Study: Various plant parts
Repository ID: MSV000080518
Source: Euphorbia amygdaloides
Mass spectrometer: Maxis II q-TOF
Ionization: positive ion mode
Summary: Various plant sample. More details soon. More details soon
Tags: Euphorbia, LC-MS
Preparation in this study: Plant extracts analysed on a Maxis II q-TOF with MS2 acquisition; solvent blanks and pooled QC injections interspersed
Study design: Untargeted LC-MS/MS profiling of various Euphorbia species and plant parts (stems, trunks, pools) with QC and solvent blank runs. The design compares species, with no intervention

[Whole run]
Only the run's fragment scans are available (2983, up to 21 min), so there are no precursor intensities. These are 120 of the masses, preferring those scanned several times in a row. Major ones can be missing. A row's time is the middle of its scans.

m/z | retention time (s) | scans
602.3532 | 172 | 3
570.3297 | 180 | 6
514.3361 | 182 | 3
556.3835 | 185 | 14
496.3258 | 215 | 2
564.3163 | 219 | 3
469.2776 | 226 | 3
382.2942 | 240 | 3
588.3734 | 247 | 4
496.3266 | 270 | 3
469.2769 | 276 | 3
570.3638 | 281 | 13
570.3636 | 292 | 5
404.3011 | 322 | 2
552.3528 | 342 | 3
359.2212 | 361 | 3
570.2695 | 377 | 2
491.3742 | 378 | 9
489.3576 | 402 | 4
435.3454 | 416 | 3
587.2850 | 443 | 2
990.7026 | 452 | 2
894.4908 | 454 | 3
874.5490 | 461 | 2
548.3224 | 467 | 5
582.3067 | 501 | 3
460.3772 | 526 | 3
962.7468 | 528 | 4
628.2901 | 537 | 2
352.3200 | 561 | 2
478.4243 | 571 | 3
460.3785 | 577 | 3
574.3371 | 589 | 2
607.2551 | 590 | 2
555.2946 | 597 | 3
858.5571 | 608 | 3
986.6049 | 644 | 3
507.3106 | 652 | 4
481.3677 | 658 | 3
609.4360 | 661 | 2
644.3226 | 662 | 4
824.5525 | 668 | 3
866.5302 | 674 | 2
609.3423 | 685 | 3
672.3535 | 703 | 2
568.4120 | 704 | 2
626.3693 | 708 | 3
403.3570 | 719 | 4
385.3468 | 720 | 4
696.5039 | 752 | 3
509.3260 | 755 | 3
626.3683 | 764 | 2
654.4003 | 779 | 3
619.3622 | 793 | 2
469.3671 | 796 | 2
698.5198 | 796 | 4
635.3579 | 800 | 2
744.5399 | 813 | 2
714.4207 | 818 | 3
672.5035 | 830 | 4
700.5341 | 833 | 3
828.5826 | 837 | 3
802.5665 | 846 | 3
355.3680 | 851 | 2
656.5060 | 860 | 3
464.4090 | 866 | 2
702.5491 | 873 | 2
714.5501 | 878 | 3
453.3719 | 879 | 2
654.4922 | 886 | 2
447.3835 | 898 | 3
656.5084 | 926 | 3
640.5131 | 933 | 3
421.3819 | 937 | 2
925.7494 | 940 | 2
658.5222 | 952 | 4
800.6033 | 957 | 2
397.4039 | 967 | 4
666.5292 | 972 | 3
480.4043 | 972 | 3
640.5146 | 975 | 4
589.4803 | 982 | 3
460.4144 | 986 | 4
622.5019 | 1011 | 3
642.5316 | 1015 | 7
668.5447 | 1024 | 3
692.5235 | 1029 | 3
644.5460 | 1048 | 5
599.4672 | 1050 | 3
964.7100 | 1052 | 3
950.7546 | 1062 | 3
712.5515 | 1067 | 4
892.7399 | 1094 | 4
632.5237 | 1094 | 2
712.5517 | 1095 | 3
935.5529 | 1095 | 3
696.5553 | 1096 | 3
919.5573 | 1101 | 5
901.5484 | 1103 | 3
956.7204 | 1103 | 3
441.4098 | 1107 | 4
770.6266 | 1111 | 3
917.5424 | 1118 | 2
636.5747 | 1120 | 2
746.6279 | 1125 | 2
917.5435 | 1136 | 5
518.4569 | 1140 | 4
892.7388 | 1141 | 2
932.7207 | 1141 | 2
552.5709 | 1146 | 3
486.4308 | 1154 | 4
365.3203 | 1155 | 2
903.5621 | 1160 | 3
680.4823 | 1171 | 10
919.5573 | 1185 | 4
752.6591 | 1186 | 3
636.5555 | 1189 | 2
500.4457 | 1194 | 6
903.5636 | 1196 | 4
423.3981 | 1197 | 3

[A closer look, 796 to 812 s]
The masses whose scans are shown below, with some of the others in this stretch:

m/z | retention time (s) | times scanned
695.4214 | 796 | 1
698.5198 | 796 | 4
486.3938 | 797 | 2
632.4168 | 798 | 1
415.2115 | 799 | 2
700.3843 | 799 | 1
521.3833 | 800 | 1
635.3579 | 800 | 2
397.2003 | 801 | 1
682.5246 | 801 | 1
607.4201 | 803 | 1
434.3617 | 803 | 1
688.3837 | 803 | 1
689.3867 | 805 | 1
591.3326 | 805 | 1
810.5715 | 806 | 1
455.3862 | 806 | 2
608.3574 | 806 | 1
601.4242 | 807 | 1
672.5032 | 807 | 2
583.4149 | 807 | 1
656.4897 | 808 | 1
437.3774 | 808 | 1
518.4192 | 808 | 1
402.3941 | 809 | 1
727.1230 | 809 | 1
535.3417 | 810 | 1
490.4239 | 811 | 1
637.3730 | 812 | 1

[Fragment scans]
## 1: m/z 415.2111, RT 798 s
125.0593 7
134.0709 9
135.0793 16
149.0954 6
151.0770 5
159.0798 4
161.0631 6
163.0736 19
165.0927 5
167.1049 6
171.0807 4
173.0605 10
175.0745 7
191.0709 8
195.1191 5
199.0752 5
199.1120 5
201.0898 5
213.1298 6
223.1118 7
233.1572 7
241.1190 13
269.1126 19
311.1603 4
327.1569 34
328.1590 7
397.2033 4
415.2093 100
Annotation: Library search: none. Formula: undetermined. Low-mass fragments fit 149.0954 C10H13O+, 125.0593 C7H9O2+.

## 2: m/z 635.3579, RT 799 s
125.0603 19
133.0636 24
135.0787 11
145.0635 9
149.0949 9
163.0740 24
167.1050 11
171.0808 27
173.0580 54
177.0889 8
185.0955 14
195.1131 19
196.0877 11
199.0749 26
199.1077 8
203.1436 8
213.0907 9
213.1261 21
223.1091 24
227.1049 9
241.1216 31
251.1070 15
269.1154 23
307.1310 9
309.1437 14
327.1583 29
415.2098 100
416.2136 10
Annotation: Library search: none. Formula: undetermined.

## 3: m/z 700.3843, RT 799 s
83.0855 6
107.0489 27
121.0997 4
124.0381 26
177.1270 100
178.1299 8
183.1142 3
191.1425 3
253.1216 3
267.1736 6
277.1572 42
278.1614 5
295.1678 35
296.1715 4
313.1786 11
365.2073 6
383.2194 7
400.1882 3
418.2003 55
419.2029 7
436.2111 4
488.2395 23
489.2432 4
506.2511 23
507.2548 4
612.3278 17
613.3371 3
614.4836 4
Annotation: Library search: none. Formula: undetermined. Low-mass fragments fit 107.0489 C7H7O+, 83.0855 C6H11+.

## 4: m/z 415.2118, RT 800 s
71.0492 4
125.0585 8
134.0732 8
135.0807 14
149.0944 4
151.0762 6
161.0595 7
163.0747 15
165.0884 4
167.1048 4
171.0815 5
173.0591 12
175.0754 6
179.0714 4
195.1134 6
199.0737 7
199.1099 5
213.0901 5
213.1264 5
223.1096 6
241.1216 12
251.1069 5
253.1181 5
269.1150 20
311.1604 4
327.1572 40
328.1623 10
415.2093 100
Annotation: Likely formula C24H30O6 ([M+H]+, ion C24H31O6+). Confidence 0.81.
Fragment ions:
415.2093 = C24H31O6+ precursor
327.1572 = C20H23O4+ (C4H8O2 lost)
269.1150 = C17H17O3+
241.1216 = C16H17O2+
223.1096 = C16H15O+
213.1264 = C15H17O+
213.0901 = C14H13O2+
199.1099 = C14H15O+
199.0737 = C13H11O2+
173.0591 = C11H9O2+
167.1048 = C10H15O2+
163.0747 = C10H11O2+
161.0595 = C10H9O2+
149.0944 = C10H13O+
125.0585 = C7H9O2+
71.0492 = C4H7O+

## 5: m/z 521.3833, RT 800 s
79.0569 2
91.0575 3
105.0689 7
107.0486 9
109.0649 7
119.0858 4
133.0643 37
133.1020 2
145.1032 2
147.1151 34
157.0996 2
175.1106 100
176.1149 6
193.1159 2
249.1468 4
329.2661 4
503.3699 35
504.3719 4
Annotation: Composition C31H53O6+; not identified further. Confidence 0.92.
Fragment ions:
503.3699 = C31H51O5+ (H2O lost)
249.1468 = C15H21O3+
175.1106 = C12H15O+
147.1151 = C11H15+
133.0643 = C9H9O+
119.0858 = C9H11+
109.0649 = C7H9O+
107.0486 = C7H7O+
105.0689 = C8H9+
Candidates for C31H52O6 [M+H]+, with the chance of each:
CCCCCCCCCCCCCCCC(=O)OC1C(O)C2OC3C=C(C)CCC3(CO)C1(C)C21CO1 0.15
CCCCCCCCCCCCCCCC(=O)OC1C2OC3C=C(C)CCC3(CO)C(C)(C1O)C21CO1 0.15
CCCCCCCCCCCCCCCC(=O)OCC12CCC(C)=CC1OC1C(O)C(O)C2(C)C12CO2 0.04
something else 0.66

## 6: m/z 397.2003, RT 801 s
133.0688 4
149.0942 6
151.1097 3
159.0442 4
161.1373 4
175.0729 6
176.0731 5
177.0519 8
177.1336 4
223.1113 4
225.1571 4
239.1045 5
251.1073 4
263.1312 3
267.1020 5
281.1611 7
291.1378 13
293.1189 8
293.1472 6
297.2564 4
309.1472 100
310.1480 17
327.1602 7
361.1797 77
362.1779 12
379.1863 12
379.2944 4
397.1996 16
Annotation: Ion formula probably C24H29O5+. This ion alone may not settle the call.

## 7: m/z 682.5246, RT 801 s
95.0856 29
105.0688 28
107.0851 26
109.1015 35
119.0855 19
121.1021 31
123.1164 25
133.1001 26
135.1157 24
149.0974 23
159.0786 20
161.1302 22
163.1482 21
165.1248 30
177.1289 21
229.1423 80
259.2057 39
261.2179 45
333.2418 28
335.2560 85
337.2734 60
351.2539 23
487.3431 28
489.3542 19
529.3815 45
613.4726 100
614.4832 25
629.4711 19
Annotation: Ion formula probably C39H72NO8+.

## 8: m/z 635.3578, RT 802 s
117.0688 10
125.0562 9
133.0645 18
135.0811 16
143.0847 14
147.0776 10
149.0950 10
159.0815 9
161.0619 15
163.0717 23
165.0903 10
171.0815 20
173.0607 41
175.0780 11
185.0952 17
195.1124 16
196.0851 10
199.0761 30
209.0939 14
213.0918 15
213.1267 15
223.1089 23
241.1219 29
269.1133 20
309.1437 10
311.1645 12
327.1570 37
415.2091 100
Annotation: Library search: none. Formula: undetermined. Low-mass fragments fit 143.0847 C11H11+, 117.0688 C9H9+.

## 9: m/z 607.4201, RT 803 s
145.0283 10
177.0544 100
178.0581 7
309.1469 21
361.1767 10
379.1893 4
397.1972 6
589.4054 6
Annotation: Likely formula C35H58O8 ([M+H]+, ion C35H59O8+). Confidence 0.96.
Fragment ions:
589.4054 = C35H57O7+ (H2O lost)
309.1469 = C20H21O3+
177.0544 = C10H9O3+
145.0283 = C9H5O2+
Candidates for C35H58O8 [M+H]+, with the chance of each:
COc1cc(C=CC(=O)OCCCCCCCCCCCCCCCCCCCCCC(=O)OCC(O)CO)ccc1O (in silico) 0.18
something else 0.82

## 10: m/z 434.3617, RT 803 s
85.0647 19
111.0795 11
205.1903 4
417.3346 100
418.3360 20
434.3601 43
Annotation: Ion formula probably C27H48NO3+. Confidence 0.55.
Fragment ions:
434.3601 = C27H48NO3+ precursor
417.3346 = C27H45O3+ (NH3 lost)
111.0795 = C7H11O+
85.0647 = C5H9O+

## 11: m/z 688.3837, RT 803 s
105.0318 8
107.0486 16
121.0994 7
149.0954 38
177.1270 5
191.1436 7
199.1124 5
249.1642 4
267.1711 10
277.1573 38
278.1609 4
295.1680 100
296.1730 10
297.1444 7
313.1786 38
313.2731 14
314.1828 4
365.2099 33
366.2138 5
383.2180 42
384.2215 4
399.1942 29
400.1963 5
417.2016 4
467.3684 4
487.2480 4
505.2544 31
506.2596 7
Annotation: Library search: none. Formula: undetermined. Low-mass fragments fit 149.0954 C10H13O+, 107.0486 C7H7O+.

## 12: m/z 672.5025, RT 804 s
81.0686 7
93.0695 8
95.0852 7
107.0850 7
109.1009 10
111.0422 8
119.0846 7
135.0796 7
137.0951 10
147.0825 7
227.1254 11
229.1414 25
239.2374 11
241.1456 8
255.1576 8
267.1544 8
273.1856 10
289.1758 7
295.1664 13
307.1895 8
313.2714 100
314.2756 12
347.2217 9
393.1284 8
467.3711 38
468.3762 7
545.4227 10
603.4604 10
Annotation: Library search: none. Formula: undetermined. Low-mass fragments fit 135.0796 C9H11O+, 119.0846 C9H11+, 109.1009 C8H13+, 107.0850 C8H11+, 95.0852 C7H11+, 93.0695 C7H9+.

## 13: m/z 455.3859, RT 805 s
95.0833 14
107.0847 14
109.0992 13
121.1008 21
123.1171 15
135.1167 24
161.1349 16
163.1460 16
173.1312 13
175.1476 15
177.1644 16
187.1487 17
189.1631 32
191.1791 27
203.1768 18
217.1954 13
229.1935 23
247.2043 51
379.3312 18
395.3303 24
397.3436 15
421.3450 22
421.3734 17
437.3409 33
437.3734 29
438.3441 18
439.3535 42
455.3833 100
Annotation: Composition C31H51O2+; not identified further. Confidence 0.99.
Fragment ions:
455.3833 = C31H51O2+ precursor
439.3535 = C30H47O2+ (CH4 lost)
437.3734 = C31H49O+ (H2O lost)
421.3450 = C30H45O+
397.3436 = C28H45O+ (C3H6O lost)
395.3303 = C28H43O+ (C3H8O lost)
247.2043 = C17H27O+
229.1935 = C17H25+
191.1791 = C14H23+
189.1631 = C14H21+
175.1476 = C13H19+
173.1312 = C13H17+
135.1167 = C10H15+
123.1171 = C9H15+
107.0847 = C8H11+

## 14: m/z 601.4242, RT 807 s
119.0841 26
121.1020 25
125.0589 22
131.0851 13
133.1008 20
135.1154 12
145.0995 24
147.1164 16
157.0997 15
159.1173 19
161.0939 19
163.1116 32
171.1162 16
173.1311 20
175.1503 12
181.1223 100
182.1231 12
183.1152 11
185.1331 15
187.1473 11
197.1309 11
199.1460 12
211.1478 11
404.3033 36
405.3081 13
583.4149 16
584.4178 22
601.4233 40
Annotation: Composition C40H57O4+; not identified further. Confidence 1.00. Class: Prenol lipids.
Fragment ions:
601.4233 = C40H57O4+ precursor
584.4178 = C40H56O3+•
404.3033 = C29H40O+•
211.1478 = C16H19+
199.1460 = C15H19+
197.1309 = C15H17+
187.1473 = C14H19+
183.1152 = C14H15+
173.1311 = C13H17+
171.1162 = C13H15+
163.1116 = C11H15O+
157.0997 = C12H13+
147.1164 = C11H15+
145.0995 = C11H13+
135.1154 = C10H15+
131.0851 = C10H11+
125.0589 = C7H9O2+
119.0841 = C9H11+

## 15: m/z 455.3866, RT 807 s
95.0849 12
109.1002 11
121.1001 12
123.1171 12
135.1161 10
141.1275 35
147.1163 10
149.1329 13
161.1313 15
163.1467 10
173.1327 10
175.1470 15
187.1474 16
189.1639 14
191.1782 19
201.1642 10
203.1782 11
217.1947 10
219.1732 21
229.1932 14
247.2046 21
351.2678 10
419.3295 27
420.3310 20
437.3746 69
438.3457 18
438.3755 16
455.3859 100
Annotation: Composition C31H51O2+; not identified further. Confidence 0.99.
Fragment ions:
455.3859 = C31H51O2+ precursor
437.3746 = C31H49O+ (H2O lost)
247.2046 = C17H27O+
229.1932 = C17H25+
219.1732 = C15H23O+
217.1947 = C16H25+
203.1782 = C15H23+
191.1782 = C14H23+
187.1474 = C14H19+
175.1470 = C13H19+
163.1467 = C12H19+
147.1163 = C11H15+
141.1275 = C9H17O+
135.1161 = C10H15+
123.1171 = C9H15+
109.1002 = C8H13+
95.0849 = C7H11+

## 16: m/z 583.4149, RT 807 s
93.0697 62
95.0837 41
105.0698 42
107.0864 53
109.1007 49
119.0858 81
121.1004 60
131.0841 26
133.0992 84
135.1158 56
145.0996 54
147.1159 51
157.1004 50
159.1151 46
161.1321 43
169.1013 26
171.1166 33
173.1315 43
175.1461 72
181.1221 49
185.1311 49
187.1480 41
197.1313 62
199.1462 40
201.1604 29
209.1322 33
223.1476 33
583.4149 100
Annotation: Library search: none. Formula: undetermined. Low-mass fragments fit 173.1315 C13H17+, 171.1166 C13H15+, 157.1004 C12H13+, 147.1159 C11H15+, 135.1158 C10H15+, 131.0841 C10H11+, 109.1007 C8H13+, 105.0698 C8H9+, 93.0697 C7H9+.

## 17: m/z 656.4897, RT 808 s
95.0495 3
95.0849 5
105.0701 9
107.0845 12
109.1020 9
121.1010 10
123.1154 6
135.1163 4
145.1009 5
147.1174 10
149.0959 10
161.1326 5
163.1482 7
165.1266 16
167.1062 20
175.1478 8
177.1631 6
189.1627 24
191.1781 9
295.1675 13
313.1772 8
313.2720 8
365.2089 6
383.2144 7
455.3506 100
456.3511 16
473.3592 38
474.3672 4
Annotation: Likely formula C40H62O6 ([M+NH4]+, ion C40H66NO6+). Confidence 0.83. Class: Prenol lipids.
Fragment ions:
473.3592 = C30H49O4+
455.3506 = C30H47O3+
313.2720 = C19H37O3+
313.1772 = C20H25O3+
295.1675 = C20H23O2+
191.1781 = C14H23+
189.1627 = C14H21+
177.1631 = C13H21+
175.1478 = C13H19+
167.1062 = C10H15O2+
165.1266 = C11H17O+
163.1482 = C12H19+
149.0959 = C10H13O+
145.1009 = C11H13+
123.1154 = C9H15+
107.0845 = C8H11+
105.0701 = C8H9+
95.0849 = C7H11+

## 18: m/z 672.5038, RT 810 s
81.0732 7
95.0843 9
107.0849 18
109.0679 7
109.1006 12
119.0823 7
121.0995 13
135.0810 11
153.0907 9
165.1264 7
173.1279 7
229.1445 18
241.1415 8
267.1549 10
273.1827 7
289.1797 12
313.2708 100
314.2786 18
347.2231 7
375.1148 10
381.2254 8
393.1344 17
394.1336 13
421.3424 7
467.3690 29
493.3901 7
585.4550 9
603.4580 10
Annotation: Ion formula probably C37H70NO9+. Confidence 0.54.
Fragment ions:
467.3690 = C28H51O5+
313.2708 = C19H37O3+
289.1797 = C21H23N+•
273.1827 = C18H25O2+
241.1415 = C13H21O4+
229.1445 = C15H19NO+•
165.1264 = C11H17O+
153.0907 = C9H13O2+
109.1006 = C8H13+
107.0849 = C8H11+
95.0843 = C7H11+

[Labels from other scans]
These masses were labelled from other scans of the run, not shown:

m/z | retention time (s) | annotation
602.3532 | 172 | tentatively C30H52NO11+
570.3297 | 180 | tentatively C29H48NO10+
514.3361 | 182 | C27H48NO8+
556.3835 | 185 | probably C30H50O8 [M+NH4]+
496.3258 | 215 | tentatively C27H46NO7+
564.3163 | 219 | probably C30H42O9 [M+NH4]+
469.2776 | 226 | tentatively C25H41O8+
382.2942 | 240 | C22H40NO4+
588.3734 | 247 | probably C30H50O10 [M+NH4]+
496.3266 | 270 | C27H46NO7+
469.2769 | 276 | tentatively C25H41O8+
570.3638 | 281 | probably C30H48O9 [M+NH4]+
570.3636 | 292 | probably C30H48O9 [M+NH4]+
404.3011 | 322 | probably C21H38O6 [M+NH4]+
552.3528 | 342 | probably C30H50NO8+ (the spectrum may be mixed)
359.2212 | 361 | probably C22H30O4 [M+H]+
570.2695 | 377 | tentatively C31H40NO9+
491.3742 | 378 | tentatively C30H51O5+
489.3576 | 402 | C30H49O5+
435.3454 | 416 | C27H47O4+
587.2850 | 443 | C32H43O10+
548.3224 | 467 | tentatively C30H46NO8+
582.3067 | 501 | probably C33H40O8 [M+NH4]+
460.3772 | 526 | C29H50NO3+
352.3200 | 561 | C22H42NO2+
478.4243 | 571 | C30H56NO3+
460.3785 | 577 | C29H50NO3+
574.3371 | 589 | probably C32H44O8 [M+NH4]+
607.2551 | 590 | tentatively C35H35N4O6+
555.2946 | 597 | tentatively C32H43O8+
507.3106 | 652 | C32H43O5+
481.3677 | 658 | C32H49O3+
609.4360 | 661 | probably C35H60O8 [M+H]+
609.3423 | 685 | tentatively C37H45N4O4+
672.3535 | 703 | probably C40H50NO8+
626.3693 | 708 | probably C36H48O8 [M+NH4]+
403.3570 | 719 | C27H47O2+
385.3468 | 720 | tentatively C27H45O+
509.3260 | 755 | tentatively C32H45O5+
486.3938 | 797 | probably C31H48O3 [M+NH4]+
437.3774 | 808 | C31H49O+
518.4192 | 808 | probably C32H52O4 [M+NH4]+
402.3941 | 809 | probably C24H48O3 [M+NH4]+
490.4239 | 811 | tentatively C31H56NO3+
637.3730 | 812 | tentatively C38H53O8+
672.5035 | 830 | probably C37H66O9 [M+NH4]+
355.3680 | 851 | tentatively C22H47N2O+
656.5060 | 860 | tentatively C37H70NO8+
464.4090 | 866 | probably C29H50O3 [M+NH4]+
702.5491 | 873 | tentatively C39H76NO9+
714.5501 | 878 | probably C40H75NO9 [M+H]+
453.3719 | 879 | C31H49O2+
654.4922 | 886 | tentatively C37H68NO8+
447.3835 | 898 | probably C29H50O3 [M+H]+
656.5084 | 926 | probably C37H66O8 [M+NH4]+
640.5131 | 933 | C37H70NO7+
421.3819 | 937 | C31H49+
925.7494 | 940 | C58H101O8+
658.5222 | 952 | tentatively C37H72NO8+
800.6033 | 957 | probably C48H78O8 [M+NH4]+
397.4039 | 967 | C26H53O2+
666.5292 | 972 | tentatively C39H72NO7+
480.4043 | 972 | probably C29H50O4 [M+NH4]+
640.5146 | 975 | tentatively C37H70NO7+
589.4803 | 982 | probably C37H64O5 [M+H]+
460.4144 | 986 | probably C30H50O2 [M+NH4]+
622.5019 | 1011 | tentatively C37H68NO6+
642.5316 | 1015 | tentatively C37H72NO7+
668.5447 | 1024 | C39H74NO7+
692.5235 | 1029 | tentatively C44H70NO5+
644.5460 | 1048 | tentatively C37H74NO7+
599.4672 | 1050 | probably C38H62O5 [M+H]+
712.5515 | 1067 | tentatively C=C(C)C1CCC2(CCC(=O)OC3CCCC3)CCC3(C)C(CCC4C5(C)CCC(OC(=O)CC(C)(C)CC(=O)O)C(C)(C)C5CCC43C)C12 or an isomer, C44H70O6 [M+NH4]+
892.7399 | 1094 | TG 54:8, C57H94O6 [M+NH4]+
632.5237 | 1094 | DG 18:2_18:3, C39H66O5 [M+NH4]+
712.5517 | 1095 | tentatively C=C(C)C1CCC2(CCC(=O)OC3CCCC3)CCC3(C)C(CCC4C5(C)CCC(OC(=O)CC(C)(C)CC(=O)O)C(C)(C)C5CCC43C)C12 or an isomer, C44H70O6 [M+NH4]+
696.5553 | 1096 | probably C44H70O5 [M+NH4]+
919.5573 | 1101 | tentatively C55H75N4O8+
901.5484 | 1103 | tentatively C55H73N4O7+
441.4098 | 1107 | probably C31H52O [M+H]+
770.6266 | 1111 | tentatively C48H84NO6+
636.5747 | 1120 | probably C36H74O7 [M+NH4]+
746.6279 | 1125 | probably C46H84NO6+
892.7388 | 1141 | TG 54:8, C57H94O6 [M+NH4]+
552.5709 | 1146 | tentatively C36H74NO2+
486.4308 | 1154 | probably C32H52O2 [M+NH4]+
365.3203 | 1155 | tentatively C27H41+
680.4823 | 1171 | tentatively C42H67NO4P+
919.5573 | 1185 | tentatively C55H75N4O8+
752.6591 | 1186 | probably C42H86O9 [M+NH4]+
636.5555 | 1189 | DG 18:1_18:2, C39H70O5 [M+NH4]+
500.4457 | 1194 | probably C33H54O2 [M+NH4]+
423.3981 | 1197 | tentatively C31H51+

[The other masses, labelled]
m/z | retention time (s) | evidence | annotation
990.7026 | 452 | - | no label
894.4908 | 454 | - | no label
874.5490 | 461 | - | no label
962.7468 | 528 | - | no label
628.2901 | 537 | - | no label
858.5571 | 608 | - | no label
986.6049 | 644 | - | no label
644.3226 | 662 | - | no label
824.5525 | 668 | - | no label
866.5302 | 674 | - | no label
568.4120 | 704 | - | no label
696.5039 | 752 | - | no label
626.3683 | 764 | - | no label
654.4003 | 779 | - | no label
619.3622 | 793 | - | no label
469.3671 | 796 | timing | probably [M+H]+ of the molecule that gives 486.3938 (C31H48O3)
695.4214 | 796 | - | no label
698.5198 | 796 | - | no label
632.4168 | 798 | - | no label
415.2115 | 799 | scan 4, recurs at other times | probably C24H30O6 [M+H]+ (perhaps background, or a peak's tail)
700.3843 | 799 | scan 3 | no label
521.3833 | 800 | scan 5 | C31H53O6+
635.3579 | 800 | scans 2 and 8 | no label
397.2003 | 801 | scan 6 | tentatively C24H29O5+
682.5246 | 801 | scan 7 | tentatively C39H72NO8+
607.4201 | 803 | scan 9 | probably C35H58O8 [M+H]+
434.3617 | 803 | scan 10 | tentatively C27H48NO3+
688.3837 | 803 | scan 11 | no label
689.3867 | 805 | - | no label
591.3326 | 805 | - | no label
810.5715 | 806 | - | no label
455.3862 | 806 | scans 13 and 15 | C31H51O2+
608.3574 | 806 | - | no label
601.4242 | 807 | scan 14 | C40H57O4+
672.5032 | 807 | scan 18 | tentatively C37H70NO9+
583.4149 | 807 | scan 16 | no label
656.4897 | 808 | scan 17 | probably C40H62O6 [M+NH4]+
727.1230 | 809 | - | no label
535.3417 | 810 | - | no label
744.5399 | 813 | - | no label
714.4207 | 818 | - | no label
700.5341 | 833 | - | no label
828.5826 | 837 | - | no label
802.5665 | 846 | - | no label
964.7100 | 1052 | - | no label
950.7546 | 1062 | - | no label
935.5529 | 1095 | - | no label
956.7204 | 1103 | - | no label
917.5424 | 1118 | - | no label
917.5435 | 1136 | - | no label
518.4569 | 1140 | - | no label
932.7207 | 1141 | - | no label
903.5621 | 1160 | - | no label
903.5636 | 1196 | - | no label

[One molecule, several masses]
- At 797 s, 2 masses probably come from one molecule, C31H48O3: 486.3938 [M+NH4]+ and 469.3671 [M+H]+.